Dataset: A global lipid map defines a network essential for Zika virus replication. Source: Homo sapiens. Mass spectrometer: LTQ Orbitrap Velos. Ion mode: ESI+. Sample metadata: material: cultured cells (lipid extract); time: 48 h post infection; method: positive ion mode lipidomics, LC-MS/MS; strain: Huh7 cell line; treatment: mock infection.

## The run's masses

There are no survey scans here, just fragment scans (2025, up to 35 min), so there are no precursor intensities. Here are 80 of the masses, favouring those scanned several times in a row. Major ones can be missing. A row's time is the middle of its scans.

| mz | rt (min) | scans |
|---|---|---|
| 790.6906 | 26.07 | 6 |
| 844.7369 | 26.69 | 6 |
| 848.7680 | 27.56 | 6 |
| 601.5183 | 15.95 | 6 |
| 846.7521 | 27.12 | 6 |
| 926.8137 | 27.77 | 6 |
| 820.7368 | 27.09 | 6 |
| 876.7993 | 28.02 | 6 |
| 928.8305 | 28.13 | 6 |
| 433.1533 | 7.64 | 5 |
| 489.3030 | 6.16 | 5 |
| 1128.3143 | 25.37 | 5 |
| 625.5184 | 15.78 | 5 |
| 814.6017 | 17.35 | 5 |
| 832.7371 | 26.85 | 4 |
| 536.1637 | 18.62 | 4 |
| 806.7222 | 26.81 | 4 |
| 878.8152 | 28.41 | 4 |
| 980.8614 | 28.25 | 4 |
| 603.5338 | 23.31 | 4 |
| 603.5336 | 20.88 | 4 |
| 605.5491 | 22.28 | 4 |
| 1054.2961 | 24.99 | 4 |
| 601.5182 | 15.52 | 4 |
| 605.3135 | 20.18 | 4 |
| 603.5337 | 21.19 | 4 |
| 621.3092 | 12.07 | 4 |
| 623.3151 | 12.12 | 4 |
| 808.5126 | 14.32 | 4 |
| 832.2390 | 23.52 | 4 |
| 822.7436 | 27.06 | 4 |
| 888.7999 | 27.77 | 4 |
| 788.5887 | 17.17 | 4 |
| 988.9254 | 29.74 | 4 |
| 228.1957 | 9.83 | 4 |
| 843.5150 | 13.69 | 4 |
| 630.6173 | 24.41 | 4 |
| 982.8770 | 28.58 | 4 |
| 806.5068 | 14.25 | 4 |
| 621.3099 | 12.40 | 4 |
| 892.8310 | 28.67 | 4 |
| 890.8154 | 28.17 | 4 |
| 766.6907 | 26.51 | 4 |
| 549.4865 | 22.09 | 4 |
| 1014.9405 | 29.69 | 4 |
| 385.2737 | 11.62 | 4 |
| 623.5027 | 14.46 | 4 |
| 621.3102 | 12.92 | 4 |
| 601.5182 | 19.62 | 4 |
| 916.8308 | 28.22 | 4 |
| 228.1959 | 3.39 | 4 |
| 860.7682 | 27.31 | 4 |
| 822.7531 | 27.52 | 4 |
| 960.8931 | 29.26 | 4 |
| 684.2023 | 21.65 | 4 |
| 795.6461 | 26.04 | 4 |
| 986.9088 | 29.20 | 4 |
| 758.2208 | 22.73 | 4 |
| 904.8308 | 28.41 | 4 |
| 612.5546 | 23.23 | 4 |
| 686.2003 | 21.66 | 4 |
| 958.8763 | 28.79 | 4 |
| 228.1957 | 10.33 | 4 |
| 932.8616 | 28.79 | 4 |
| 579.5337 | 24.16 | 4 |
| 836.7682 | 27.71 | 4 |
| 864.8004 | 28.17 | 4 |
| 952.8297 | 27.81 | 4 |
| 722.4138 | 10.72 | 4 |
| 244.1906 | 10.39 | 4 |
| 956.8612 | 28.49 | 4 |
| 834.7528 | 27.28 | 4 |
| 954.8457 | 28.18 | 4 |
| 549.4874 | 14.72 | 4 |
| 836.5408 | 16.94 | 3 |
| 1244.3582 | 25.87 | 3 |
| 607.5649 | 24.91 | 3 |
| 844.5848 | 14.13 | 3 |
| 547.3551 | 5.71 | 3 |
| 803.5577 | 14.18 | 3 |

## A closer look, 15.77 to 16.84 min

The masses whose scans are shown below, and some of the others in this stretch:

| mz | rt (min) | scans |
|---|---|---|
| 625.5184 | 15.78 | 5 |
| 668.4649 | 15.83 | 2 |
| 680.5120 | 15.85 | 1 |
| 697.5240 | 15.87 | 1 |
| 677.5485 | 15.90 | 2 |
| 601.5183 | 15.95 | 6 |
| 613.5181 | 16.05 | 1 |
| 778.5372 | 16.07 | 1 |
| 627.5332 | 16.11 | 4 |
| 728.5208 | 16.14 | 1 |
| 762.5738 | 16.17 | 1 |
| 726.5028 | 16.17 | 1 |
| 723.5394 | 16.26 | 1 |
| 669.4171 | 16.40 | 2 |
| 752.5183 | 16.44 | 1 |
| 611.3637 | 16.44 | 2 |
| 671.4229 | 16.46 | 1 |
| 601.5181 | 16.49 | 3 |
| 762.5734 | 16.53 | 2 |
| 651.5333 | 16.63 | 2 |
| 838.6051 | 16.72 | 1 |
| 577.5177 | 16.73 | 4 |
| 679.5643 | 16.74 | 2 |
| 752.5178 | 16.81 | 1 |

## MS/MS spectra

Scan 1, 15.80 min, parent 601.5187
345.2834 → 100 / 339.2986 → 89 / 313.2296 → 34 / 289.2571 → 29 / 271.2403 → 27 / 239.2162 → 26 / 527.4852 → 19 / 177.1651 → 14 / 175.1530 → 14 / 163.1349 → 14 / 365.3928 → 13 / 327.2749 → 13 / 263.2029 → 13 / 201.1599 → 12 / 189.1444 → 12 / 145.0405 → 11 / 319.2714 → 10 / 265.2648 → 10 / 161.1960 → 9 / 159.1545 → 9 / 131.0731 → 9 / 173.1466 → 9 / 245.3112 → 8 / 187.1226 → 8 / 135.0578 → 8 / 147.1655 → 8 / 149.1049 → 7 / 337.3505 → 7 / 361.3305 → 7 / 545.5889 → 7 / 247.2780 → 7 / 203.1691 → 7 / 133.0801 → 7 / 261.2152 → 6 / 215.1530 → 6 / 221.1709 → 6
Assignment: Ion formula probably C39H69O4+. Much of the strong signal is not assigned to this ion.

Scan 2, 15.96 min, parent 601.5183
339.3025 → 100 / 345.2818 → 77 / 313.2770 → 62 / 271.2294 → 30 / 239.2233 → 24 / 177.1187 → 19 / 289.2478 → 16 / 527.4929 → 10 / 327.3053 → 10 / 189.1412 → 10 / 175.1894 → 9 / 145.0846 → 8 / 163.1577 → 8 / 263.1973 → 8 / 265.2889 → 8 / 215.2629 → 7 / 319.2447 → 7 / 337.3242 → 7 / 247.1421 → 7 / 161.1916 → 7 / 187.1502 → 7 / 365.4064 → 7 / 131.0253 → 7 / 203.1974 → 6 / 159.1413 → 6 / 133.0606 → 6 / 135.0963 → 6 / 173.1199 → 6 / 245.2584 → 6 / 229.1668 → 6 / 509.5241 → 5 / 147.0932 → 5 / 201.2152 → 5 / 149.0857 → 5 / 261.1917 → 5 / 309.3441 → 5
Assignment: Ion formula probably C39H69O4+. This scan alone may not settle the call.

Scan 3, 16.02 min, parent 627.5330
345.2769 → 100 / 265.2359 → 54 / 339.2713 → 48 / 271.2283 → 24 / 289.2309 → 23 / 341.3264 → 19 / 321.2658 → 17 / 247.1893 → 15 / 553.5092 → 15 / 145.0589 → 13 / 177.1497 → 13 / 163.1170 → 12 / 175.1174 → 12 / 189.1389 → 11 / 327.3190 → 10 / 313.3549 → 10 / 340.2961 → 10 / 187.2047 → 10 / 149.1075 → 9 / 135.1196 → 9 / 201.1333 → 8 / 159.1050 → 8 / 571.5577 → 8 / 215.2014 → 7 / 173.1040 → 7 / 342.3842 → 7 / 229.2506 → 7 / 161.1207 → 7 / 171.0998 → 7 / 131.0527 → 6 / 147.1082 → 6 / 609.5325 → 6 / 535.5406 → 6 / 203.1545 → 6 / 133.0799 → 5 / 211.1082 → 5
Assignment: Ion formula probably C41H71O4+.

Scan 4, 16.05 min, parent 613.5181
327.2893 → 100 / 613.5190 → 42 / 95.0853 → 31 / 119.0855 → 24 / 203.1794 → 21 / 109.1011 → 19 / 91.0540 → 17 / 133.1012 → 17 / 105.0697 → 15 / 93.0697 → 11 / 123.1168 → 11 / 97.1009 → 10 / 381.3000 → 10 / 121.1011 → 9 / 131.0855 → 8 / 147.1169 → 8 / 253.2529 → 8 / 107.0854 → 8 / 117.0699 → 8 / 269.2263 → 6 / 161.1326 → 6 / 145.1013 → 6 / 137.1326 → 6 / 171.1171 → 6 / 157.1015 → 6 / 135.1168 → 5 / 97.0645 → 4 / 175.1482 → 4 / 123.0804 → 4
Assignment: Ion formula probably C40H69O4+.
Assigned peaks:
- 613.5190 = C40H69O4+ (precursor)
- 381.3000 = C23H41O4+
- 327.2893 = C20H39O3+
- 269.2263 = C20H29+
- 253.2529 = C17H33O+
- 203.1794 = C15H23+
- 175.1482 = C13H19+
- 171.1171 = C13H15+
- 161.1326 = C12H17+
- 157.1015 = C12H13+
- 147.1169 = C11H15+
- 145.1013 = C11H13+
- 137.1326 = C10H17+
- 135.1168 = C10H15+
- 133.1012 = C10H13+
- 131.0855 = C10H11+
- 123.1168 = C9H15+
- 123.0804 = C8H11O+
- 121.1011 = C9H13+
- 119.0855 = C9H11+
- 117.0699 = C9H9+
- 109.1011 = C8H13+
- 107.0854 = C8H11+
- 105.0697 = C8H9+
- 97.1009 = C7H13+
- 97.0645 = C6H9O+
- 95.0853 = C7H11+
- 93.0697 = C7H9+
- 91.0540 = C7H7+

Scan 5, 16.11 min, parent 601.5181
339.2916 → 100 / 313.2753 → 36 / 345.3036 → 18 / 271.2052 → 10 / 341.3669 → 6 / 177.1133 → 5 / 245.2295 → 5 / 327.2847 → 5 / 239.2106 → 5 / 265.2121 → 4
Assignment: Ion formula probably C39H69O4+. This scan alone may not settle the call.

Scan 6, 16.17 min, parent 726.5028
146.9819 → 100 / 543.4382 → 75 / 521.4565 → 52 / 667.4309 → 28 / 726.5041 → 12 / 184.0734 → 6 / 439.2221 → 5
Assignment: C38H74NNaO8P+; most likely C38H74NO8P as [M+Na]+. No structure assigned. Likely class: Glycerophospholipids.
Assigned peaks:
- 726.5041 = C38H74NNaO8P+ (precursor)
- 667.4309 = C35H65NaO8P+ (C3H9N lost)
- 439.2221 = C21H37NaO6P+
- 146.9819 = C2H5NaO4P+

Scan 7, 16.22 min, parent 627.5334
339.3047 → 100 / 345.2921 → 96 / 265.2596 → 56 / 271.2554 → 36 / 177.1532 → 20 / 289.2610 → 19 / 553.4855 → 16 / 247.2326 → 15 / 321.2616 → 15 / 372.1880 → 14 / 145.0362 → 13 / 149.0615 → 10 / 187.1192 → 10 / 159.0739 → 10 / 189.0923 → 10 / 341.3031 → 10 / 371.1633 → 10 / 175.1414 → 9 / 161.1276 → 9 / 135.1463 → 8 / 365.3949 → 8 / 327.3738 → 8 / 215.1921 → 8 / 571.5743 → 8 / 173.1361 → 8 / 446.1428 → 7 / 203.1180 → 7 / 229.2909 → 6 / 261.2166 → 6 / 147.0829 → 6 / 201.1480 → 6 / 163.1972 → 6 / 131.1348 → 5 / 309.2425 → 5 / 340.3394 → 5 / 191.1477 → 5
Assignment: Ion formula C41H71O4+; adduct and structure open. This scan alone may not settle the call. Much of the strong signal is not assigned to this ion.

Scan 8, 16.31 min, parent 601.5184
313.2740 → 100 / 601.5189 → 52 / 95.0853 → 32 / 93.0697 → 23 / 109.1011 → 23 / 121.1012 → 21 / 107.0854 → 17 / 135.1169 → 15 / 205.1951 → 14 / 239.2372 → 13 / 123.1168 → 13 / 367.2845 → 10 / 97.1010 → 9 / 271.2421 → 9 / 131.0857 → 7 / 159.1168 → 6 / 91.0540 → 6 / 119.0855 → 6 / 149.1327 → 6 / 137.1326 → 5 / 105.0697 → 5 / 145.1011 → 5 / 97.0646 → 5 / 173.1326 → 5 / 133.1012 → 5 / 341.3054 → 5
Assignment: Ion formula probably C39H69O4+.
Assigned peaks:
- 601.5189 = C39H69O4+ (precursor)
- 367.2845 = C22H39O4+
- 341.3054 = C21H41O3+
- 313.2740 = C19H37O3+
- 271.2421 = C20H31+
- 239.2372 = C16H31O+
- 205.1951 = C15H25+
- 173.1326 = C13H17+
- 159.1168 = C12H15+
- 149.1327 = C11H17+
- 145.1011 = C11H13+
- 137.1326 = C10H17+
- 135.1169 = C10H15+
- 133.1012 = C10H13+
- 131.0857 = C10H11+
- 123.1168 = C9H15+
- 121.1012 = C9H13+
- 119.0855 = C9H11+
- 109.1011 = C8H13+
- 107.0854 = C8H11+
- 105.0697 = C8H9+
- 97.1010 = C7H13+
- 97.0646 = C6H9O+
- 95.0853 = C7H11+
- 93.0697 = C7H9+
- 91.0540 = C7H7+

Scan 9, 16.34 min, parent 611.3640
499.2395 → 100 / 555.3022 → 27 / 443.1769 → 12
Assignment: Ion formula probably C40H52O3P+. Likely class: Benzene and substituted derivatives.
Chance of each structure for C40H51O3P [M+H]+:
- CC(C)(C)c1ccc(OP(Oc2ccc(-c3ccccc3)cc2)Oc2ccc(C(C)(C)C)cc2C(C)(C)C)c(C(C)(C)C)c1 (in silico) (0.10)
- none of these (0.90)
Assigned peaks:
- 555.3022 = C36H44O3P+ (C4H8 lost)
- 499.2395 = C32H36O3P+ (C8H16 lost)
- 443.1769 = C28H28O3P+ (C12H24 lost)

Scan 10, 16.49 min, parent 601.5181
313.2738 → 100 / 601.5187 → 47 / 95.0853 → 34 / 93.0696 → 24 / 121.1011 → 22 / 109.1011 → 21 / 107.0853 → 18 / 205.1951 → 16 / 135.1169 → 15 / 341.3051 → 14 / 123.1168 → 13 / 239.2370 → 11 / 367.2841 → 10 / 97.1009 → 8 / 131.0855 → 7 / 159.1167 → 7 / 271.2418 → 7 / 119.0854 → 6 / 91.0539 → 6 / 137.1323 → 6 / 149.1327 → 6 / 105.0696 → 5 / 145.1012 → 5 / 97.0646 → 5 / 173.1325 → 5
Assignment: Ion formula probably C39H69O4+.
Assigned peaks:
- 601.5187 = C39H69O4+ (precursor)
- 367.2841 = C22H39O4+
- 341.3051 = C21H41O3+
- 313.2738 = C19H37O3+
- 271.2418 = C20H31+
- 239.2370 = C16H31O+
- 205.1951 = C15H25+
- 173.1325 = C13H17+
- 159.1167 = C12H15+
- 149.1327 = C11H17+
- 145.1012 = C11H13+
- 137.1323 = C10H17+
- 135.1169 = C10H15+
- 131.0855 = C10H11+
- 123.1168 = C9H15+
- 121.1011 = C9H13+
- 119.0854 = C9H11+
- 109.1011 = C8H13+
- 107.0853 = C8H11+
- 105.0696 = C8H9+
- 97.1009 = C7H13+
- 97.0646 = C6H9O+
- 95.0853 = C7H11+
- 93.0696 = C7H9+
- 91.0539 = C7H7+

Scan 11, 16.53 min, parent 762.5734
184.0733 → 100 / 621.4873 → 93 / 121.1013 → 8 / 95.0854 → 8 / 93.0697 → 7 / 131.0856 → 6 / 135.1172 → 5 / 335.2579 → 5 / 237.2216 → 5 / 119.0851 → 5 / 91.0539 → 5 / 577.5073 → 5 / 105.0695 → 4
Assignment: Fragments with one fitting formula: 135.1172 C10H15+, 131.0856 C10H11+, 121.1013 C9H13+, 95.0854 C7H11+, 93.0697 C7H9+.

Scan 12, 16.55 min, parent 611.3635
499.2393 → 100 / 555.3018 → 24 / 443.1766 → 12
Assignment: Ion formula probably C40H52O3P+. Likely class: Benzene and substituted derivatives.
Chance of each structure for C40H51O3P [M+H]+:
- CC(C)(C)c1ccc(OP(Oc2ccc(-c3ccccc3)cc2)Oc2ccc(C(C)(C)C)cc2C(C)(C)C)c(C(C)(C)C)c1 (in silico) (0.10)
- none of these (0.90)
Assigned peaks:
- 555.3018 = C36H44O3P+ (C4H8 lost)
- 499.2393 = C32H36O3P+ (C8H16 lost)
- 443.1766 = C28H28O3P+ (C12H24 lost)

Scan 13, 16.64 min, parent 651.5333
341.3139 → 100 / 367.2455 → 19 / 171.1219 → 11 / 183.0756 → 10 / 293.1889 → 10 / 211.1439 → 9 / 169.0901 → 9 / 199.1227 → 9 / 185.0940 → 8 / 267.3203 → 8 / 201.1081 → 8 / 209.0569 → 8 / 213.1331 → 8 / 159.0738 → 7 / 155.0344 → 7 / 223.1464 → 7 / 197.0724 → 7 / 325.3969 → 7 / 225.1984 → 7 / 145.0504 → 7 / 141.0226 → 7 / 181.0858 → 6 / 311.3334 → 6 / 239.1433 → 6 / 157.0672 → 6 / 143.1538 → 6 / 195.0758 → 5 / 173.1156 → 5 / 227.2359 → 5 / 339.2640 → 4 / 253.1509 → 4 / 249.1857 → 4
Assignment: Ion formula C43H71O4+; adduct and structure open. This scan alone may not settle the call. Much of the strong signal is not assigned to this ion.

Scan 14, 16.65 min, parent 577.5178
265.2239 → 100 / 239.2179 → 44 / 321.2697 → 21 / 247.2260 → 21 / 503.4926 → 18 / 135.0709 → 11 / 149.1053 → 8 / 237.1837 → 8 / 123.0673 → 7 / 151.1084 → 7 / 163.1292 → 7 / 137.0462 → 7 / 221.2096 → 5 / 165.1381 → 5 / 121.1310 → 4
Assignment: Ion formula C37H69O4+; adduct and structure open. This scan alone may not settle the call.

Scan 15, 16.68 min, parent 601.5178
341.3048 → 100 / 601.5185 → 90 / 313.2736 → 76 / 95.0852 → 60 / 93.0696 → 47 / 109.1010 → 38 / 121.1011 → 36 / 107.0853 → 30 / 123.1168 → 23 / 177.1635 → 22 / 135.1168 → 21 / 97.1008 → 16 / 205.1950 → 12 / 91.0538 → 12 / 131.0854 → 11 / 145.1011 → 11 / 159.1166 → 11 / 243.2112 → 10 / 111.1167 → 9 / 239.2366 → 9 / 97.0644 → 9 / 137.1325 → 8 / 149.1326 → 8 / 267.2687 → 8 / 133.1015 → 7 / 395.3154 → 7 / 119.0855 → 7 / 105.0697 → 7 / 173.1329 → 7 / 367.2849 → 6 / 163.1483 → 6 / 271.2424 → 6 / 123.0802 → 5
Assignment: Ion formula probably C39H69O4+.
Assigned peaks:
- 601.5185 = C39H69O4+ (precursor)
- 395.3154 = C24H43O4+
- 367.2849 = C22H39O4+
- 341.3048 = C21H41O3+
- 313.2736 = C19H37O3+
- 271.2424 = C20H31+
- 267.2687 = C18H35O+
- 243.2112 = C18H27+
- 239.2366 = C16H31O+
- 205.1950 = C15H25+
- 177.1635 = C13H21+
- 173.1329 = C13H17+
- 163.1483 = C12H19+
- 159.1166 = C12H15+
- 149.1326 = C11H17+
- 145.1011 = C11H13+
- 137.1325 = C10H17+
- 135.1168 = C10H15+
- 133.1015 = C10H13+
- 131.0854 = C10H11+
- 123.1168 = C9H15+
- 123.0802 = C8H11O+
- 121.1011 = C9H13+
- 119.0855 = C9H11+
- 111.1167 = C8H15+
- 109.1010 = C8H13+
- 107.0853 = C8H11+
- 105.0697 = C8H9+
- 97.1008 = C7H13+
- 97.0644 = C6H9O+
- 95.0852 = C7H11+
- 93.0696 = C7H9+
- 91.0538 = C7H7+

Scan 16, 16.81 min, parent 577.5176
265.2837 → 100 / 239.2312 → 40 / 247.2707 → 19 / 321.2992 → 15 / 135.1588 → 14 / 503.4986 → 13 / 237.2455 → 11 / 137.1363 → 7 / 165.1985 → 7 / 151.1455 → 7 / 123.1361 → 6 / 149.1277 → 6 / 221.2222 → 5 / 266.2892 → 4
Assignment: Ion formula probably C37H69O4+.

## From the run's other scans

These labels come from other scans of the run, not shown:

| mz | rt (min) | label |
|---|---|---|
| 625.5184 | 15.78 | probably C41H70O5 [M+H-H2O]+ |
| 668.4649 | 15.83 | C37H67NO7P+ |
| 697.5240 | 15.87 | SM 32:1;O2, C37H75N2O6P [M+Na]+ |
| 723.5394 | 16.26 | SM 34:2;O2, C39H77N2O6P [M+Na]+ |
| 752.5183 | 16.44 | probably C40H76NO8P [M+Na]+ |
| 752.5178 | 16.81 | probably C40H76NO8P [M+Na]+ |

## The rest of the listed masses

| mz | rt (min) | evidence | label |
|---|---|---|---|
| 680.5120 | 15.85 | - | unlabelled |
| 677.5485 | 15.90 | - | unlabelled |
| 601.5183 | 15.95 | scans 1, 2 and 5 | tentatively C39H69O4+ (the spectrum may be mixed) |
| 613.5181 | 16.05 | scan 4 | tentatively C40H69O4+ |
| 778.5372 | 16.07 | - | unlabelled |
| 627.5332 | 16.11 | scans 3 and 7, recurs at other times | tentatively C41H71O4+ (perhaps background, or a peak's tail) |
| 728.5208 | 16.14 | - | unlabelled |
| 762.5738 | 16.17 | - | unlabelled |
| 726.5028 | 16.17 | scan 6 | probably C38H74NO8P [M+Na]+ |
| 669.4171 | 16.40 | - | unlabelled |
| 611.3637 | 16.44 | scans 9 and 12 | tentatively C40H52O3P+ |
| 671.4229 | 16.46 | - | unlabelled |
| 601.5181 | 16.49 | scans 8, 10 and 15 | tentatively C39H69O4+ |
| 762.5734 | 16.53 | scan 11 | unlabelled |
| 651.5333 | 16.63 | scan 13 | probably C43H71O4+ (the spectrum may be mixed) |
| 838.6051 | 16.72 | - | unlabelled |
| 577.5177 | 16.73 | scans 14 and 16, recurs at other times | probably C37H69O4+ (perhaps background, or a peak's tail) |
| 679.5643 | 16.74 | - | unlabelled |